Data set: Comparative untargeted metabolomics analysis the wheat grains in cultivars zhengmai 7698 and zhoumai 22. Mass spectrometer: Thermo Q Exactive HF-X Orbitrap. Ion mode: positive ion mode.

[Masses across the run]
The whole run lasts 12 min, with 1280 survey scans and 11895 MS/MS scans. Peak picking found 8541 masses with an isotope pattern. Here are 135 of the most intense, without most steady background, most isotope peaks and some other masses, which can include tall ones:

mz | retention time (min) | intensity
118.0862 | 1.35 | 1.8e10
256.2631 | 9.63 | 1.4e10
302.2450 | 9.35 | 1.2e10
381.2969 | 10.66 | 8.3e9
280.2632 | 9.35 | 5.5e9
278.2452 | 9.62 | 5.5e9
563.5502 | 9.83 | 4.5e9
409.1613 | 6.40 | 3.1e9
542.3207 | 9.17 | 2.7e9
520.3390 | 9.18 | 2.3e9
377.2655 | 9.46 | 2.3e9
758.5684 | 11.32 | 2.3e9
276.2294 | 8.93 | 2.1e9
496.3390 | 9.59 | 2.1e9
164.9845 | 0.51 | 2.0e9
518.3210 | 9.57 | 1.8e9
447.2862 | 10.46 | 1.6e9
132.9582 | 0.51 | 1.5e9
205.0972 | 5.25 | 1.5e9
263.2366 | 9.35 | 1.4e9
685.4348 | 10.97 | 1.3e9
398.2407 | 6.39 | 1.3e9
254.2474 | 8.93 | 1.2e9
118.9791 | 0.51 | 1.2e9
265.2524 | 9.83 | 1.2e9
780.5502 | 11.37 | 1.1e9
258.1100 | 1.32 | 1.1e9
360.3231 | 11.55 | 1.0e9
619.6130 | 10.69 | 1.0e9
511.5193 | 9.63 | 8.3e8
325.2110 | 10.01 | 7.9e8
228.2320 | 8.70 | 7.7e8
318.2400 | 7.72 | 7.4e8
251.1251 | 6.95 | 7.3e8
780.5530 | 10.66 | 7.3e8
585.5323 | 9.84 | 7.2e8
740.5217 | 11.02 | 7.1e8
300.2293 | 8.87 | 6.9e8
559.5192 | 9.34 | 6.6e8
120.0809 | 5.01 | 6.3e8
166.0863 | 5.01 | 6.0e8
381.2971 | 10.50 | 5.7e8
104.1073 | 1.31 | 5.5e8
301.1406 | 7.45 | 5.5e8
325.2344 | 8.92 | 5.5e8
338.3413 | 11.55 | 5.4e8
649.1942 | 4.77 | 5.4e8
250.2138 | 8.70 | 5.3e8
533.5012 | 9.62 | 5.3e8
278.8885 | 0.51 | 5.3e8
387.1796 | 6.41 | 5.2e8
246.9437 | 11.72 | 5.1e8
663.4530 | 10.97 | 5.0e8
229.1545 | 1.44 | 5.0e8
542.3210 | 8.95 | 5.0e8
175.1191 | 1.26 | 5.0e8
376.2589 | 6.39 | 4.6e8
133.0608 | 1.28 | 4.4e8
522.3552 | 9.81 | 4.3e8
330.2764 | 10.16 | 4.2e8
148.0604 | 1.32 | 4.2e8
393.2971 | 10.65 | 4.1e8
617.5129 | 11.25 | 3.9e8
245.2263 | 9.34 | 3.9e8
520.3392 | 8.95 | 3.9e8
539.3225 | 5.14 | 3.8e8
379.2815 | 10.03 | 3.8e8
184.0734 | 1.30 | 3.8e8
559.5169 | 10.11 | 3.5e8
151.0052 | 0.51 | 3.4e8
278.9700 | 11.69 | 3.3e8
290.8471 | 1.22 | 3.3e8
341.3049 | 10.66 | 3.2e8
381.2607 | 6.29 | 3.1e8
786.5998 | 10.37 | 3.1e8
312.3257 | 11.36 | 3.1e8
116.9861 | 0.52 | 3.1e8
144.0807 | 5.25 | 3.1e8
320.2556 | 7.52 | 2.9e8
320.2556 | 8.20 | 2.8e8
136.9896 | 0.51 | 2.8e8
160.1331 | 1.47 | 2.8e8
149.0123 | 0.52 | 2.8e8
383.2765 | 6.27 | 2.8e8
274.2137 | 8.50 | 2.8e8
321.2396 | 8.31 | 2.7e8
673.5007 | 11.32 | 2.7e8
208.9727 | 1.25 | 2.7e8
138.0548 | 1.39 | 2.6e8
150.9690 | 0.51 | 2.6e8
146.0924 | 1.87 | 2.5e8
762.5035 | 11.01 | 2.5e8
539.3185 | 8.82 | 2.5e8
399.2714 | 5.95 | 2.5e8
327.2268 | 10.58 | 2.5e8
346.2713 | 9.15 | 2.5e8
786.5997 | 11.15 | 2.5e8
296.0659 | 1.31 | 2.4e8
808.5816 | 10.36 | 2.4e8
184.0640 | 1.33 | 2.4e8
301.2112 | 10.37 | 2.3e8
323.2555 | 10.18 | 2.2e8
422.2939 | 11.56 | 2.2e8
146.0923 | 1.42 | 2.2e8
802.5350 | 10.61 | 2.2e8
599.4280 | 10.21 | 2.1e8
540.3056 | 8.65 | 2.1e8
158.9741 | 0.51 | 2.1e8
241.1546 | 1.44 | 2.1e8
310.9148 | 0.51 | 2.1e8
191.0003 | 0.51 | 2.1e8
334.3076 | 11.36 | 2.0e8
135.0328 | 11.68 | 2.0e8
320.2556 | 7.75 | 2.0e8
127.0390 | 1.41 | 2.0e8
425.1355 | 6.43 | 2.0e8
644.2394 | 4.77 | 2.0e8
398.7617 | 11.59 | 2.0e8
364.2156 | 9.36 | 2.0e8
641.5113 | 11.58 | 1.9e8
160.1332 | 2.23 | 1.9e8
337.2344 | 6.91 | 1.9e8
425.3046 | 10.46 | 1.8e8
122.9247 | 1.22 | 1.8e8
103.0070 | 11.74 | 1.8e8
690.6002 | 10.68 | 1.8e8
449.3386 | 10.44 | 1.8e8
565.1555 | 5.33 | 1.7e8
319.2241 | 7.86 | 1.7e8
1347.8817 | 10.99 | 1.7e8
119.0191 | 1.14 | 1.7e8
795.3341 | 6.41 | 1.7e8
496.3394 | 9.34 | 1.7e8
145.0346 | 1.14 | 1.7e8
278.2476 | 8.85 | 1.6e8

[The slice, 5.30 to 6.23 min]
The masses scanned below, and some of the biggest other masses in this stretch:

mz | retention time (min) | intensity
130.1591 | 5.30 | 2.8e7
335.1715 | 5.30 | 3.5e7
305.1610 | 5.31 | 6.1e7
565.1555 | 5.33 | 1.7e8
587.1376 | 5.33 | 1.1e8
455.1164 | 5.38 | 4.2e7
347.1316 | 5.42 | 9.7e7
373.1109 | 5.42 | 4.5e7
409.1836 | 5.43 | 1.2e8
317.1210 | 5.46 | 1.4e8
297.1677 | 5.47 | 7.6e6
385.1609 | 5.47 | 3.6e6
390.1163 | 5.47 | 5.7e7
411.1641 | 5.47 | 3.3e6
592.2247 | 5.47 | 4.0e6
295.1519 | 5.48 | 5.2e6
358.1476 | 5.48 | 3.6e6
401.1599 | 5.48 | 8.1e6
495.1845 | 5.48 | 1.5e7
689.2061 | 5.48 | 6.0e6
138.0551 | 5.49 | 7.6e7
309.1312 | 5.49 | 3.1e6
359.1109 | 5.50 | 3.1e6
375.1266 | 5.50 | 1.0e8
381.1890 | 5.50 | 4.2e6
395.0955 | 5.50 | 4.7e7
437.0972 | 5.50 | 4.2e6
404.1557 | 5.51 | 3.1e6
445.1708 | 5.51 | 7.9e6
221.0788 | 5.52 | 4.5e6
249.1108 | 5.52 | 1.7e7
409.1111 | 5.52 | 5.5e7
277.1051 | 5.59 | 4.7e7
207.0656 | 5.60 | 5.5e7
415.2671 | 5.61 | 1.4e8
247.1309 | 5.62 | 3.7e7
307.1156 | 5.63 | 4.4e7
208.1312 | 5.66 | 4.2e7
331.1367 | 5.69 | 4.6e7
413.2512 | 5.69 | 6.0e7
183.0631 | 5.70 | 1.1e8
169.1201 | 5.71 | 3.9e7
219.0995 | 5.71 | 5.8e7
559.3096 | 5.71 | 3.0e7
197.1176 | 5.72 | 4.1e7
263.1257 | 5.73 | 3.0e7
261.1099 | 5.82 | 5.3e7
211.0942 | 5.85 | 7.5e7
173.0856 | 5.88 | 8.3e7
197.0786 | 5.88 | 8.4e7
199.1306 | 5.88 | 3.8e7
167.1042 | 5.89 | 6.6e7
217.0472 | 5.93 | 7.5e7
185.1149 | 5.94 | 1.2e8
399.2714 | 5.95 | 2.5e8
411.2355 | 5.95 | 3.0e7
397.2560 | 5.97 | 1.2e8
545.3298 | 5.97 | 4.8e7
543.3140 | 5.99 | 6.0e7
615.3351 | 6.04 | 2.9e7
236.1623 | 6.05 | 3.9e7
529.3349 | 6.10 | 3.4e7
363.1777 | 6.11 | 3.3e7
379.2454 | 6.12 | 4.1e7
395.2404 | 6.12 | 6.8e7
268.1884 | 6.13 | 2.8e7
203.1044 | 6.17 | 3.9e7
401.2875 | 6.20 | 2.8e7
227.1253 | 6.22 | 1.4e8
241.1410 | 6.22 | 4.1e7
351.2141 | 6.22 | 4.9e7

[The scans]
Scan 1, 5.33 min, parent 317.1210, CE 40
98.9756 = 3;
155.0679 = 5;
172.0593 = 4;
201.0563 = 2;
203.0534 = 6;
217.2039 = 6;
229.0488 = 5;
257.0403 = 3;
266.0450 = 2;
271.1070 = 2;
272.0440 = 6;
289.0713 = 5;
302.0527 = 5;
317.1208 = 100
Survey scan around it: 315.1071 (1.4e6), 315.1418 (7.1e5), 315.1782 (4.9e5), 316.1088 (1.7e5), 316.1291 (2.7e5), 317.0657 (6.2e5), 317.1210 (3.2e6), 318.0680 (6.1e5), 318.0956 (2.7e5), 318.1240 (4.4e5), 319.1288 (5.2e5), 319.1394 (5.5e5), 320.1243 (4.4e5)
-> Mass differences fit C6H10O5 to 155.0679. Formula: undetermined. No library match.

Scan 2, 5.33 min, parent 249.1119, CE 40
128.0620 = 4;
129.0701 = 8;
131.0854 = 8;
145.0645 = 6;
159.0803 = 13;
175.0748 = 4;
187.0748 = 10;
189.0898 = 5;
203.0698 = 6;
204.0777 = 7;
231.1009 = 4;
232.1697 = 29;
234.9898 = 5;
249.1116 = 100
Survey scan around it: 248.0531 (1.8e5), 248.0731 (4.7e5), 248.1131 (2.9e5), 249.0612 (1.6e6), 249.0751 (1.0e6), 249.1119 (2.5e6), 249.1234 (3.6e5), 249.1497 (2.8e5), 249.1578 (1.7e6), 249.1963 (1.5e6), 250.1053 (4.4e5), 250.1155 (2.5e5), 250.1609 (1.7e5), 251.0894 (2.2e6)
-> Composition C14H17O4+; not identified further. A better scan would help confirm this. The spectrum may be mixed.
Assigned peaks: 128.0620 C10H8+•; 129.0701 C10H9+ (loss of C4H8O4); 131.0854 C10H11+ (loss of C4H6O4); 145.0645 C10H9O+ (loss of C4H8O3); 159.0803 C11H11O+ (loss of C3H6O3); 203.0698 C12H11O3+ (loss of C2H6O); 204.0777 C12H12O3+•; 249.1116 precursor

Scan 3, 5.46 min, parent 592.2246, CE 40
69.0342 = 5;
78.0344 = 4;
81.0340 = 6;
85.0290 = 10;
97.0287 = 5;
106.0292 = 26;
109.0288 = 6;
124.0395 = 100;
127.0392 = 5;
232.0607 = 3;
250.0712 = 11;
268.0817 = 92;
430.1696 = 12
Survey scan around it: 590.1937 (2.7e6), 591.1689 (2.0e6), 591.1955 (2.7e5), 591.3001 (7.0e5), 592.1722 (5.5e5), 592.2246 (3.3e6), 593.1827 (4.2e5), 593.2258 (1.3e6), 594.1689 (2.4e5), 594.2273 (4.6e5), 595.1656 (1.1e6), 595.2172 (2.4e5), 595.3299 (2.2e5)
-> Candidate ion formulas, none certain: C25H38NO15+ 0.80. The first would be C25H34O15 as [M+NH4]+. Assuming C25H38NO15+: fragments: 268.0817 C12H14NO6+, 250.0712 C12H12NO5+, 127.0392 C6H7O3+, 109.0288 C6H5O2+, 97.0287 C5H5O2+, 85.0290 C4H5O2+, 81.0340 C5H5O+, 69.0342 C4H5O+. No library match.

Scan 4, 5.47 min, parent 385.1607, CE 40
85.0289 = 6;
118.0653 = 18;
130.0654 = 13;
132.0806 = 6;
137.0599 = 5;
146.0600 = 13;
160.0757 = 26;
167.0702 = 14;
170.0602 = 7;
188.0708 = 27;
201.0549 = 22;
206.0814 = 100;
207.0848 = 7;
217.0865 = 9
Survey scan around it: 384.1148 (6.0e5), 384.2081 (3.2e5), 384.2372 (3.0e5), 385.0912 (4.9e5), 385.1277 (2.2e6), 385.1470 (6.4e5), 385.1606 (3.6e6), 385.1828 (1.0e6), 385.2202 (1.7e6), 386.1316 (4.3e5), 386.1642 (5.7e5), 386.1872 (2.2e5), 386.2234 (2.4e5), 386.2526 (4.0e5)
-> Ion C17H25N2O8+, likely [M+NH4]+ of C17H21NO8; structure open.
Assigned peaks: 85.0289 C4H5O2+; 118.0653 C8H8N+; 130.0654 C9H8N+; 132.0806 C9H10N+; 137.0599 C8H9O2+; 146.0600 C9H8NO+; 160.0757 C10H10NO+; 167.0702 C9H11O3+; 170.0602 C11H8NO+; 188.0708 C11H10NO2+ (loss of C6H15NO6); 201.0549 C12H9O3+; 206.0814 C11H12NO3+ (loss of C6H13NO5); 217.0865 C13H13O3+ (loss of C4H12N2O5)
Ranked candidates for C17H21NO8 [M+NH4]+: O=C(O)C(Cc1c[nH]c2ccccc12)OC1OC(CO)C(O)C(O)C1O (in silico) 0.12; other 0.88

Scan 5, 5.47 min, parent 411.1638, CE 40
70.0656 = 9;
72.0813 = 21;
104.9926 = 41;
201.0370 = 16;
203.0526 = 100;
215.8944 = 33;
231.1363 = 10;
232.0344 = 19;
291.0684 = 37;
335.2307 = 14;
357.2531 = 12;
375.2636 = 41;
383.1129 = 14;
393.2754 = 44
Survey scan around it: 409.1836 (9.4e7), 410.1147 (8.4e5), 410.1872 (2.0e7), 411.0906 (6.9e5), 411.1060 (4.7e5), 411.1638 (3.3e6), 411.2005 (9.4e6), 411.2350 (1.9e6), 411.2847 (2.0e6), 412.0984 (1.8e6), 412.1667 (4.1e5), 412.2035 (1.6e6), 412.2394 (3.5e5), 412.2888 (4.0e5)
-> Low-mass fragments fit 72.0813 C4H10N+, 70.0656 C4H8N+. Formula: undetermined. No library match. The spectrum may be mixed.

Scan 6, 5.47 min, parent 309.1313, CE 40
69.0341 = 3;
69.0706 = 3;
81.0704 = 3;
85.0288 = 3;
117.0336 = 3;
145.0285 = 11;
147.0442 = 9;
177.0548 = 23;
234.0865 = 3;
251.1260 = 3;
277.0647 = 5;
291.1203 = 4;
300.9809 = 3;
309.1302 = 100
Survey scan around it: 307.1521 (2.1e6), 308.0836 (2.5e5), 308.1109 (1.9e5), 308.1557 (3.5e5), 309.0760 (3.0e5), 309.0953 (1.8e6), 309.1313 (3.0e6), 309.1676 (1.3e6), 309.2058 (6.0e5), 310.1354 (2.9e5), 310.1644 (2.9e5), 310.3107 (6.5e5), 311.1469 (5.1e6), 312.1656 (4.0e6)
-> Composition C14H22NaO6+; not identified further. Another ion of the same compound would help confirm this. The spectrum may be mixed.
Assigned peaks: 69.0341 C4H5O+; 69.0706 C5H9+; 81.0704 C6H9+; 85.0288 C4H5O2+; 117.0336 C8H5O+; 145.0285 C9H5O2+; 147.0442 C9H7O2+; 234.0865 C11H15NaO4+•; 251.1260 C12H20NaO4+ (loss of C2H2O2); 291.1203 C14H20NaO5+ (loss of H2O); 309.1302 precursor

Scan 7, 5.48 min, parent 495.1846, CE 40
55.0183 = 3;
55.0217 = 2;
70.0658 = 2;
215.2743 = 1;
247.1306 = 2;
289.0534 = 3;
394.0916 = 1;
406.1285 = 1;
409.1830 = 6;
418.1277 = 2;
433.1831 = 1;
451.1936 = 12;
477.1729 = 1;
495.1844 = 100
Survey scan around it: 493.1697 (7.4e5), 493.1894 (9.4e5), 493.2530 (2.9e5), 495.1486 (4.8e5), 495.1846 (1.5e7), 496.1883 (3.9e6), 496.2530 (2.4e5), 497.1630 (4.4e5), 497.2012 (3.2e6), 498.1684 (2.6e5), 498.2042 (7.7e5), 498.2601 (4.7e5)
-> Low-mass fragments fit 70.0658 C4H8N+, 55.0183 C3H3O+. Possible markers: 70.0658 (proline immonium). Formula: undetermined. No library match.

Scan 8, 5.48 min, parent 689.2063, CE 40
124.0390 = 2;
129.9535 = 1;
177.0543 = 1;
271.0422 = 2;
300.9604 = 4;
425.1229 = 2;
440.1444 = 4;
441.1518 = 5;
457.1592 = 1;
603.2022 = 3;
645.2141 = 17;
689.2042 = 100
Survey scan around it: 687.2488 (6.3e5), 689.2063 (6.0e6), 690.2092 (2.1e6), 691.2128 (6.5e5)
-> Ion C31H38NaO16+, likely [M+Na]+ of C31H38O16; structure open.
Assigned peaks: 177.0543 C10H9O3+; 271.0422 C9H12NaO8+; 440.1444 C22H25NaO8+•; 441.1518 C22H26NaO8+; 645.2141 C30H38NaO14+ (loss of CO2); 689.2042 precursor

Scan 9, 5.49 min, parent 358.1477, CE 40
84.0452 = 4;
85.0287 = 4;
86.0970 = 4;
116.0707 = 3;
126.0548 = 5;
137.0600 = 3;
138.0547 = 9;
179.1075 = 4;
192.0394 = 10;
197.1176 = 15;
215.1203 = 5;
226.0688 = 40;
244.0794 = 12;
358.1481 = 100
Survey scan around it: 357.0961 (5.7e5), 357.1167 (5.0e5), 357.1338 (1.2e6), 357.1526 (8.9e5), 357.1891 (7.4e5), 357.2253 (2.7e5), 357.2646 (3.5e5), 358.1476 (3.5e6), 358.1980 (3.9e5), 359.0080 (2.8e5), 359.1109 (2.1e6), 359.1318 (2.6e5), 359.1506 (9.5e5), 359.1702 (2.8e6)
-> Ion C14H25NNaO8+, likely [M+Na]+ of C14H25NO8; structure open.
Assigned peaks: 84.0452 C4H6NO+; 85.0287 C4H5O2+; 86.0970 C5H12N+; 116.0707 C5H10NO2+; 126.0548 C6H8NO2+; 137.0600 C8H9O2+; 138.0547 C7H8NO2+; 179.1075 C11H15O2+; 197.1176 C11H17O3+ (loss of C3H8NNaO5); 226.0688 C8H13NNaO5+ (loss of C6H12O3); 244.0794 C8H15NNaO6+ (loss of C6H10O2); 358.1481 precursor

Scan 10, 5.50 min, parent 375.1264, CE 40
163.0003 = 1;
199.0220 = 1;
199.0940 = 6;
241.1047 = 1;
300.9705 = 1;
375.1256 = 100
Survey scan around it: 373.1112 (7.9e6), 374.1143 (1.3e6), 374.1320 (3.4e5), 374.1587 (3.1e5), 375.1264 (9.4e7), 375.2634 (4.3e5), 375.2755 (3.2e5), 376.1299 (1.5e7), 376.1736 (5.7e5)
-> Ion C14H24NaO10+, likely [M+Na]+ of C14H24O10; structure open.
Assigned peaks: 199.0220 C6H8NaO6+ (loss of C8H16O4); 199.0940 C8H16NaO4+ (loss of C6H8O6); 241.1047 C10H18NaO5+ (loss of C4H6O5); 375.1256 precursor

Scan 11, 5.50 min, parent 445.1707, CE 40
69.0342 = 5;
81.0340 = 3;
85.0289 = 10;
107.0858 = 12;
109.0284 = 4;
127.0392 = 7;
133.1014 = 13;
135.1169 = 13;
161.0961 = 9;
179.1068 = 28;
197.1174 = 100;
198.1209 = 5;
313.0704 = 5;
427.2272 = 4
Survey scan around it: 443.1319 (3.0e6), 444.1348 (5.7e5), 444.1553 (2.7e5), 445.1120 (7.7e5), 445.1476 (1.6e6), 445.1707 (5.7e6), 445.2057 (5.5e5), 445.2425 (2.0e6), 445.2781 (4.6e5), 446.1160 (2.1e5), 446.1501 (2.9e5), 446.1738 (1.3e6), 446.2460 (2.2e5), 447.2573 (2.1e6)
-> Ion C20H29O11+, likely [M+H]+ of C20H28O11; structure open.
Assigned peaks: 69.0342 C4H5O+; 85.0289 C4H5O2+; 107.0858 C8H11+; 127.0392 C6H7O3+; 133.1014 C10H13+; 135.1169 C10H15+; 161.0961 C11H13O+; 179.1068 C11H15O2+; 197.1174 C11H17O3+; 313.0704 C17H13O6+
Ranked candidates for C20H28O11 [M+H]+: CC1(C)CC(OC2OC(COC(=O)CC(=O)O)C(O)C(O)C2O)CC2(C)OC(=O)C=C12 (in silico) 0.11; other 0.89

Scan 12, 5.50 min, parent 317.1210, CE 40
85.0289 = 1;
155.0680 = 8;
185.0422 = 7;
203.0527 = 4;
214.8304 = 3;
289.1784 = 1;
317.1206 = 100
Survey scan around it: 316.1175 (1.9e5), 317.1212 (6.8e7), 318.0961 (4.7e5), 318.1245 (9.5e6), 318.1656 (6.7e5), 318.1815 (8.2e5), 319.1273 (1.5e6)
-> Ion C12H22NaO8+, likely [M+Na]+ of C12H22O8; structure open.
Assigned peaks: 85.0289 C4H5O2+; 155.0680 C6H12NaO3+ (loss of C6H10O5); 185.0422 C6H10NaO5+ (loss of C6H12O3); 203.0527 C6H12NaO6+ (loss of C6H10O2); 317.1206 precursor

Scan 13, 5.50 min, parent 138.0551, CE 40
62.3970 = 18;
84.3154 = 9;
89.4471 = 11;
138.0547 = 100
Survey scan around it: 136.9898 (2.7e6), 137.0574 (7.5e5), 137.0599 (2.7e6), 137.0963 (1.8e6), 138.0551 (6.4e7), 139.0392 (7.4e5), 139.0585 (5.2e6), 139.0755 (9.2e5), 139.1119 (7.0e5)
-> Best ion formula, uncertain: C7H8NO2+. A better scan would help confirm this.

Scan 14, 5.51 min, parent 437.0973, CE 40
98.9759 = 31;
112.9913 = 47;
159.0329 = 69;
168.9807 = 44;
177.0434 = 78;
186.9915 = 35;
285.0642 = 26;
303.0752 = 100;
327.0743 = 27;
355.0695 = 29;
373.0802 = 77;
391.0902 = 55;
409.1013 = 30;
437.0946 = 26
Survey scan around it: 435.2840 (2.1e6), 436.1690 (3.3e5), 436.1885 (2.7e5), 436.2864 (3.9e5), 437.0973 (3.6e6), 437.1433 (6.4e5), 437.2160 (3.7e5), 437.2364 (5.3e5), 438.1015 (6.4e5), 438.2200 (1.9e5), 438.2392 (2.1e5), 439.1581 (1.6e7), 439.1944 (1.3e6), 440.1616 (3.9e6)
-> Probably not a sample metabolite as such: calcium adduct ion, CaC15H25O12+.

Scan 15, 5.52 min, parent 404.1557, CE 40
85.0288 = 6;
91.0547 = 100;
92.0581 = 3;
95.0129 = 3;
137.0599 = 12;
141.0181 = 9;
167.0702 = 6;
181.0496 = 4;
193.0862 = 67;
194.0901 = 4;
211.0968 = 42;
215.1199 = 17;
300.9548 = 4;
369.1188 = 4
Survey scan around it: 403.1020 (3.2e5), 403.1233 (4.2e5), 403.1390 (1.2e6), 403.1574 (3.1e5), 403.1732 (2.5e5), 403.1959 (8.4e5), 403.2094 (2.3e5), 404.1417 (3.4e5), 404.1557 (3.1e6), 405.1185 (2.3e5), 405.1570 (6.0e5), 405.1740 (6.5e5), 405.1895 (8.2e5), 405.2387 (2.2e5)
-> Ion C17H26NO10+, likely [M+NH4]+ of C17H22O10; structure open.
Assigned peaks: 85.0288 C4H5O2+; 91.0547 C7H7+; 137.0599 C8H9O2+; 141.0181 C6H5O4+; 167.0702 C9H11O3+; 181.0496 C9H9O4+; 193.0862 C11H13O3+; 211.0968 C11H15O4+ (loss of C6H11NO6)
Ranked candidates for C17H22O10 [M+NH4]+: O=C(Cc1ccccc1)OCC(CO)OC1OC(C(=O)O)C(O)C(O)C1O (in silico) 0.07; O=C(Cc1ccccc1)OCC(O)COC1OC(C(=O)O)C(O)C(O)C1O (in silico) 0.04; other 0.89

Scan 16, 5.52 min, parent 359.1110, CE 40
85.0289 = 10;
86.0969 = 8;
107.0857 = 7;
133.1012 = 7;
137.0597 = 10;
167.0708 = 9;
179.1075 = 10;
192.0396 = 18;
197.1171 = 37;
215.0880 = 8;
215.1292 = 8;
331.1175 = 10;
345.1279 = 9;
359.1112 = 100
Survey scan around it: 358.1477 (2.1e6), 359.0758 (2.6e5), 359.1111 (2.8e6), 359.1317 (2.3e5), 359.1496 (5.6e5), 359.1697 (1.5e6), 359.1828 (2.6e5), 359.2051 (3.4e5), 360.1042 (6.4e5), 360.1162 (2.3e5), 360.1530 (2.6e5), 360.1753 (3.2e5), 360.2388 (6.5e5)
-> Best ion formula, uncertain: C15H20KN4O4+. Another ion of the same compound would help confirm this. The spectrum may be mixed.
Assigned peaks: 85.0289 C4H5O2+; 86.0969 C5H12N+; 107.0857 C8H11+; 133.1012 C10H13+; 137.0597 C8H9O2+; 167.0708 C9H11O3+ (loss of C6H9KN4O); 179.1075 C11H15O2+ (loss of C4H5KN4O2); 331.1175 C14H20KN4O3+ (loss of CO); 359.1112 precursor

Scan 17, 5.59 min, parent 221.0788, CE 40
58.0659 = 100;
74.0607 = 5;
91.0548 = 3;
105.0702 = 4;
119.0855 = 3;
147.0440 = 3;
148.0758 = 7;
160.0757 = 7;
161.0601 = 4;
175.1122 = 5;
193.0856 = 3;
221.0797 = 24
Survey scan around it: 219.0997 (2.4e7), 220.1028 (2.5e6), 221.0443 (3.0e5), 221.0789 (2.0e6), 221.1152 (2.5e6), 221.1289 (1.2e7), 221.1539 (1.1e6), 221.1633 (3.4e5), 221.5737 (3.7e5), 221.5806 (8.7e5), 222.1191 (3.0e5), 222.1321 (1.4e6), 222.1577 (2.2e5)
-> Best ion formula, uncertain: C10H14NaO4+. This spectrum alone may not be enough to confirm it. The spectrum may be mixed.

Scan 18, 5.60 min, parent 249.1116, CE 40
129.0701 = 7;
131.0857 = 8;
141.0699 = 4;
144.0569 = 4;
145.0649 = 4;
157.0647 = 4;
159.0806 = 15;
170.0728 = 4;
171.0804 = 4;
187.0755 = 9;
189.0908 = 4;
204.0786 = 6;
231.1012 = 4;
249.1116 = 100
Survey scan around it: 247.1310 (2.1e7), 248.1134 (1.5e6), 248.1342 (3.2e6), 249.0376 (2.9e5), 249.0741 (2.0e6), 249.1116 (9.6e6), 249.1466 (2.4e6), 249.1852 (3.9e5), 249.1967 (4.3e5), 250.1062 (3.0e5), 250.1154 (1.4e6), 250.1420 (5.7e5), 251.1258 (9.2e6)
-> Composition C14H17O4+; not identified further.
Assigned peaks: 129.0701 C10H9+ (loss of C4H8O4); 131.0857 C10H11+ (loss of C4H6O4); 141.0699 C11H9+ (loss of C3H8O4); 144.0569 C10H8O+•; 145.0649 C10H9O+ (loss of C4H8O3); 157.0647 C11H9O+ (loss of C3H8O3); 159.0806 C11H11O+ (loss of C3H6O3); 170.0728 C12H10O+•; 171.0804 C12H11O+ (loss of C2H6O3); 187.0755 C12H11O2+ (loss of C2H6O2); 189.0908 C12H13O2+ (loss of C2H4O2); 204.0786 C12H12O3+•; 231.1012 C14H15O3+ (loss of H2O); 249.1116 precursor

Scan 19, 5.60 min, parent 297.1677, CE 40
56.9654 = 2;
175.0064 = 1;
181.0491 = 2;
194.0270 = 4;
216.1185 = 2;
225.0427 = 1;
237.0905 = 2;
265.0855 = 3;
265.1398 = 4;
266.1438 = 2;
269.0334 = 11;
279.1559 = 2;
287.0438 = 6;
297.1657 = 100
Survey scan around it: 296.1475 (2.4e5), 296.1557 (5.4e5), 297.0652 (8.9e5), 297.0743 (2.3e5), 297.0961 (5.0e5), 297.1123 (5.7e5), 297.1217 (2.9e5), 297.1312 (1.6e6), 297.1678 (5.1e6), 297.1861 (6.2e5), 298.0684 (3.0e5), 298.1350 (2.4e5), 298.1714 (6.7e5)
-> Formula: undetermined. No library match. The spectrum may be mixed.

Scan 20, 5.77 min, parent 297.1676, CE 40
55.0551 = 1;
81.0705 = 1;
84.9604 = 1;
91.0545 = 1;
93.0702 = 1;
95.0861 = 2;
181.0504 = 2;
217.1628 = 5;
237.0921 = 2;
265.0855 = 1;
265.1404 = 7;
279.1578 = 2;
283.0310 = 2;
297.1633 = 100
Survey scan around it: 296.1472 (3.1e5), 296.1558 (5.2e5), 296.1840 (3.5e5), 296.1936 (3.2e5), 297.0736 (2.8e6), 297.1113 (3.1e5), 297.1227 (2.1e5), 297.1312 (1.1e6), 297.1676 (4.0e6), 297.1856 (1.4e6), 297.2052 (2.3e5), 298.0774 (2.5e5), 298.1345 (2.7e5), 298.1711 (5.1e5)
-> Mass differences fit H2O to 279.1578. Low-mass fragments fit 95.0861 C7H11+, 93.0702 C7H9+, 91.0545 C7H7+, 81.0705 C6H9+, 55.0551 C4H7+. Possible markers: 91.0545 (benzyl or tropylium). Candidate ion formulas, none certain: C12H29N2O2S2+ 0.41. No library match. The spectrum may be mixed.

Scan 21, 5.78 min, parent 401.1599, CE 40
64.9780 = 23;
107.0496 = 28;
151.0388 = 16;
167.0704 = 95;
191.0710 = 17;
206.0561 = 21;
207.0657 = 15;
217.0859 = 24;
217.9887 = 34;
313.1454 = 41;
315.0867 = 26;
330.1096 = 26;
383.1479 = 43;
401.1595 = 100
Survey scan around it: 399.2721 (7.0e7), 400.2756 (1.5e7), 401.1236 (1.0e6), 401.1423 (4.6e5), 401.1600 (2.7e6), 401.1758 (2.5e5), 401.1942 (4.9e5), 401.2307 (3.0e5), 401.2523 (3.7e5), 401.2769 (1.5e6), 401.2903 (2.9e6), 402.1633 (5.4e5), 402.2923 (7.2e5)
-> [M+H-H2O]+ of C22H26O8; a weak lead is syringaresinol, COc1cc(C2OCC3C(c4cc(OC)c(O)c(OC)c4)OCC23)cc(OC)c1O or something close to it. The spectrum may be mixed.
Assigned peaks: 107.0496 C7H7O+; 151.0388 C8H7O3+; 167.0704 C9H11O3+; 191.0710 C11H11O3+; 207.0657 C11H11O4+ (loss of C11H14O3); 217.0859 C13H13O3+ (loss of C9H12O4); 313.1454 C19H21O4+ (loss of C3H4O3); 315.0867 C17H15O6+ (loss of C5H10O); 330.1096 C18H18O6+•; 401.1595 precursor
Ranked candidates for C22H26O8 [M+H-H2O]+: syringaresinol, COc1cc(C2OCC3C(c4cc(OC)c(O)c(OC)c4)OCC23)cc(OC)c1O 0.26; other 0.74

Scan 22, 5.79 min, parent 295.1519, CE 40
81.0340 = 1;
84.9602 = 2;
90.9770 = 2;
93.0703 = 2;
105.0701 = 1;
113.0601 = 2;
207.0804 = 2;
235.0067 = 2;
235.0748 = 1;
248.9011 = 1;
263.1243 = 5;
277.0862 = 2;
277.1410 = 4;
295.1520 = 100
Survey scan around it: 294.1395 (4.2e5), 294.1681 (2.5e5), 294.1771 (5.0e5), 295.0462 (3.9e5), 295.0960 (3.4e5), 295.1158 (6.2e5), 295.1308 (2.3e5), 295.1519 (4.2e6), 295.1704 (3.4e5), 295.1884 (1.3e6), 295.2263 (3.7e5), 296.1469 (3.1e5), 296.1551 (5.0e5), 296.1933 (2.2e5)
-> Best ion formula, uncertain: C14H24NaO5+. Another ion of the same compound would help confirm this.

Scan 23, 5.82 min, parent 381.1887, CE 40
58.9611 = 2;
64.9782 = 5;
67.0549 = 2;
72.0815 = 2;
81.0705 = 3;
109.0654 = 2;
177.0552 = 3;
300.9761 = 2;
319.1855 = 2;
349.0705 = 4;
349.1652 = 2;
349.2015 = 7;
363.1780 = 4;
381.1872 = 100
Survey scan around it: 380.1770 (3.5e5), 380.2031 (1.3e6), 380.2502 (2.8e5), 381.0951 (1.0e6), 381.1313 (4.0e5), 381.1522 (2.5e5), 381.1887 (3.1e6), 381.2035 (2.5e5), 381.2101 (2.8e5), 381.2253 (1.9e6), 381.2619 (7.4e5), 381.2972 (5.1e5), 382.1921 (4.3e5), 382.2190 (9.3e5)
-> Best ion formula, uncertain: C18H30NaO7+. Another ion of the same compound would help confirm this. The spectrum may be mixed.

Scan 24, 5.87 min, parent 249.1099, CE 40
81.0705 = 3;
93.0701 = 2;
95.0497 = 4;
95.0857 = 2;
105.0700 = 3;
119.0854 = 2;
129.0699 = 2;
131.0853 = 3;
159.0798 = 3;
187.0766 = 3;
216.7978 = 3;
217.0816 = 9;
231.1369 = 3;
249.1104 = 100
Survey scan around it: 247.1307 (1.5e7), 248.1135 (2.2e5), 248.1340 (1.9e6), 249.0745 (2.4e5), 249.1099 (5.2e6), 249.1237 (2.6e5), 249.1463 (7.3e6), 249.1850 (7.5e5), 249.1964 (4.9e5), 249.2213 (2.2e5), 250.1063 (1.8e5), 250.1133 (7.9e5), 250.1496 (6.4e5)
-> Best ion formula, uncertain: C12H18NaO4+. The spectrum may be mixed.
Assigned peaks: 81.0705 C6H9+ (loss of C6H9NaO4); 93.0701 C7H9+ (loss of C5H9NaO4); 95.0497 C6H7O+ (loss of C6H11NaO3); 95.0857 C7H11+ (loss of C5H7NaO4); 105.0700 C8H9+ (loss of C4H9NaO4); 119.0854 C9H11+ (loss of C3H7NaO4); 129.0699 C10H9+; 131.0853 C10H11+; 159.0798 C11H11O+; 249.1104 precursor

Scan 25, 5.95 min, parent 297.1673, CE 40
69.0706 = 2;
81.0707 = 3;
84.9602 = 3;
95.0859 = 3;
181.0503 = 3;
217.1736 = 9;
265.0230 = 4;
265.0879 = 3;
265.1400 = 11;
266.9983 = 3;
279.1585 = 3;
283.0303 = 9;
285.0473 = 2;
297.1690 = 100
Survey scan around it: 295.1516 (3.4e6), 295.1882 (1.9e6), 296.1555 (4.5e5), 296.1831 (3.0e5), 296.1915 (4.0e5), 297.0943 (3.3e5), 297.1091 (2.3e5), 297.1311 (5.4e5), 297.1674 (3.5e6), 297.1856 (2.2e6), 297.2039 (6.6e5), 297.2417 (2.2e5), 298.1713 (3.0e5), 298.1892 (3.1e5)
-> Best ion formula, uncertain: C14H26NaO5+. Another ion of the same compound would help confirm this. The spectrum may be mixed.

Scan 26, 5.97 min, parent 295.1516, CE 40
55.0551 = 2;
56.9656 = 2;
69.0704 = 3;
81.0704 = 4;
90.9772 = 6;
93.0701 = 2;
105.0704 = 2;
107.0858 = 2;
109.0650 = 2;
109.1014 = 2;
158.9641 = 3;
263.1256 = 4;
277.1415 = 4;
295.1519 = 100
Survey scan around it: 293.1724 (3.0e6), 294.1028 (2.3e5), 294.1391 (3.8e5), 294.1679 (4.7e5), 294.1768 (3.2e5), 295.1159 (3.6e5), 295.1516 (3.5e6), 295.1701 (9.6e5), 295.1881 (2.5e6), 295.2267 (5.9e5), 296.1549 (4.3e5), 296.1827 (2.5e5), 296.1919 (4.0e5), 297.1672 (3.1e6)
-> Composition C14H24NaO5+; not identified further. Another ion of the same compound would help confirm this. The spectrum may be mixed.
Assigned peaks: 55.0551 C4H7+; 69.0704 C5H9+; 81.0704 C6H9+; 93.0701 C7H9+; 105.0704 C8H9+; 107.0858 C8H11+ (loss of C6H13NaO5); 109.0650 C7H9O+ (loss of C7H15NaO4); 109.1014 C8H13+ (loss of C6H11NaO5); 263.1256 C13H20NaO4+ (loss of CH4O); 277.1415 C14H22NaO4+ (loss of H2O); 295.1519 precursor

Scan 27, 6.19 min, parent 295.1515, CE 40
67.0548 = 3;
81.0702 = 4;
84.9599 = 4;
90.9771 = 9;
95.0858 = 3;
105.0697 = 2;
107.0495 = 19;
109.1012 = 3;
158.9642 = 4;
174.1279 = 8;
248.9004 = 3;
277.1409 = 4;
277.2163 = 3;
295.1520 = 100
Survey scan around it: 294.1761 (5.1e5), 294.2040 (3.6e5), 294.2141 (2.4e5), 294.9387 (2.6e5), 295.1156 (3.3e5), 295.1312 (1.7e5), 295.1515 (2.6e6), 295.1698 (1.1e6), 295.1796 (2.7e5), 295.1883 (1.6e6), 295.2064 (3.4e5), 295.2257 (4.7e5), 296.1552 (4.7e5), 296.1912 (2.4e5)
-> Ion C14H24NaO5+, likely [M+Na]+ of C14H24O5; structure open.
Assigned peaks: 67.0548 C5H7+; 81.0702 C6H9+; 95.0858 C7H11+; 105.0697 C8H9+; 107.0495 C7H7O+; 109.1012 C8H13+ (loss of C6H11NaO5); 277.1409 C14H22NaO4+ (loss of H2O); 295.1520 precursor

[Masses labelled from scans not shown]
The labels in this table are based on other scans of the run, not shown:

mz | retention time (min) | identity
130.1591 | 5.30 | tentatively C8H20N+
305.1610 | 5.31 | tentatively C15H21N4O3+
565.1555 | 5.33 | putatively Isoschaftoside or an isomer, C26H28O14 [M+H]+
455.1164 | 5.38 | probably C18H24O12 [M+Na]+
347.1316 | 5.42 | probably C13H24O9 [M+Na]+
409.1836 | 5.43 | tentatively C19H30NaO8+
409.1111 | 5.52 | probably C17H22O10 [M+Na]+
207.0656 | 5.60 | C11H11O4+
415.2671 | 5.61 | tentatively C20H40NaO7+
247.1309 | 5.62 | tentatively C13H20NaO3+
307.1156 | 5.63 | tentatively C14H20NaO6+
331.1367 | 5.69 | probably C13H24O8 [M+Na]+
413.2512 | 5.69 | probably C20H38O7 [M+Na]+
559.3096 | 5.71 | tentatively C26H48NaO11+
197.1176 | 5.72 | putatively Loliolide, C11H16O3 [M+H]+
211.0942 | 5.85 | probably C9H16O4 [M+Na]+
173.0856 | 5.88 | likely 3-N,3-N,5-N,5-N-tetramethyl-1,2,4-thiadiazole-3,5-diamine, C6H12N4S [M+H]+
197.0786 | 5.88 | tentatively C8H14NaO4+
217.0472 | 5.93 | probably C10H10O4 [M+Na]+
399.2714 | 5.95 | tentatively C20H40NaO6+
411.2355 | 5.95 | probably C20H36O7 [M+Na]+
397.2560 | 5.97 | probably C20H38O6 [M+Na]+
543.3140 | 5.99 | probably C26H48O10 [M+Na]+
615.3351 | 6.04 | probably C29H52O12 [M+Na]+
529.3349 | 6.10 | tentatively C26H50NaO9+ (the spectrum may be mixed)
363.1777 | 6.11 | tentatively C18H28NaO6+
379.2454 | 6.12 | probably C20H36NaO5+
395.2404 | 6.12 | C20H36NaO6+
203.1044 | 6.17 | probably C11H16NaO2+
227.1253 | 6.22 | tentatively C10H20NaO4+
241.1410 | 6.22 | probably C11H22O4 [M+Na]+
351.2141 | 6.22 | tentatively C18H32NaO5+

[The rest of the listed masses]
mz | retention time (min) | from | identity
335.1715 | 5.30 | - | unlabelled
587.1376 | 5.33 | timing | probably [M+Na]+ of the molecule that gives 565.1555 (putatively Isoschaftoside or an isomer)
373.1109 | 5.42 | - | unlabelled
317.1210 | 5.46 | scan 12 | probably C12H22O8 [M+Na]+
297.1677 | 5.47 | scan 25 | tentatively C14H26NaO5+ (the spectrum may be mixed)
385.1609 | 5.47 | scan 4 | probably C17H21NO8 [M+NH4]+
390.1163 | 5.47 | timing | probably [M+Na]+ of the molecule that gives 385.1609 (C17H21NO8)
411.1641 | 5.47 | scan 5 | unlabelled
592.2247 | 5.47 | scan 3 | unlabelled
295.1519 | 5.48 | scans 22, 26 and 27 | probably C14H24O5 [M+Na]+
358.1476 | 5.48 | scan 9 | probably C14H25NO8 [M+Na]+
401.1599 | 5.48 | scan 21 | tentatively syringaresinol or an isomer, C22H26O8 [M+H-H2O]+ (the spectrum may be mixed)
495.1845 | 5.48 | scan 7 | unlabelled
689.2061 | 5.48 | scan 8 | probably C31H38O16 [M+Na]+
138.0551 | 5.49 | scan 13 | tentatively C7H8NO2+
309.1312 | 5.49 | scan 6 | probably C14H22NaO6+ (the spectrum may be mixed)
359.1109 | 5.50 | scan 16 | tentatively C15H20KN4O4+ (the spectrum may be mixed)
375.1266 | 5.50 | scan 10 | probably C14H24O10 [M+Na]+
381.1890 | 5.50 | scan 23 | tentatively C18H30NaO7+ (the spectrum may be mixed)
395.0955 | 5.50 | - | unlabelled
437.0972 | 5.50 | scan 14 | probably a calcium adduct ion
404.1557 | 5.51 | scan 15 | probably C17H22O10 [M+NH4]+
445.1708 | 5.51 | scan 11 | probably C20H28O11 [M+H]+
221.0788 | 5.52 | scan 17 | tentatively C10H14NaO4+ (the spectrum may be mixed)
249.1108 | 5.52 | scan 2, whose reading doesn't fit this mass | unlabelled
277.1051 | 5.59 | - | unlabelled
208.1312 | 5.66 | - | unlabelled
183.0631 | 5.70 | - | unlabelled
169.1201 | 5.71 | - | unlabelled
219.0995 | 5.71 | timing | probably [M+Na]+ of the molecule that gives 197.1176 (putatively Loliolide)
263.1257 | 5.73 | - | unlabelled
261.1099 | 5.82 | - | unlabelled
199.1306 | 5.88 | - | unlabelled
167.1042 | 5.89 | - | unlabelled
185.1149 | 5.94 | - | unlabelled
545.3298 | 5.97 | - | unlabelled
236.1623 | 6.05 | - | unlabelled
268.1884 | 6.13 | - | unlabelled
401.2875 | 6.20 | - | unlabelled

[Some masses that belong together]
- At 5.33 min, 2 masses probably come from one molecule, putatively Isoschaftoside or an isomer (C26H28O14): 565.1555 [M+H]+ and 587.1376 [M+Na]+.
- At 5.47 min, 2 masses probably come from one molecule, C17H21NO8: 385.1609 [M+NH4]+ and 390.1163 [M+Na]+.
- At 5.72 min, 2 masses probably come from one molecule, putatively Loliolide (C11H16O3): 197.1176 [M+H]+ and 219.0995 [M+Na]+.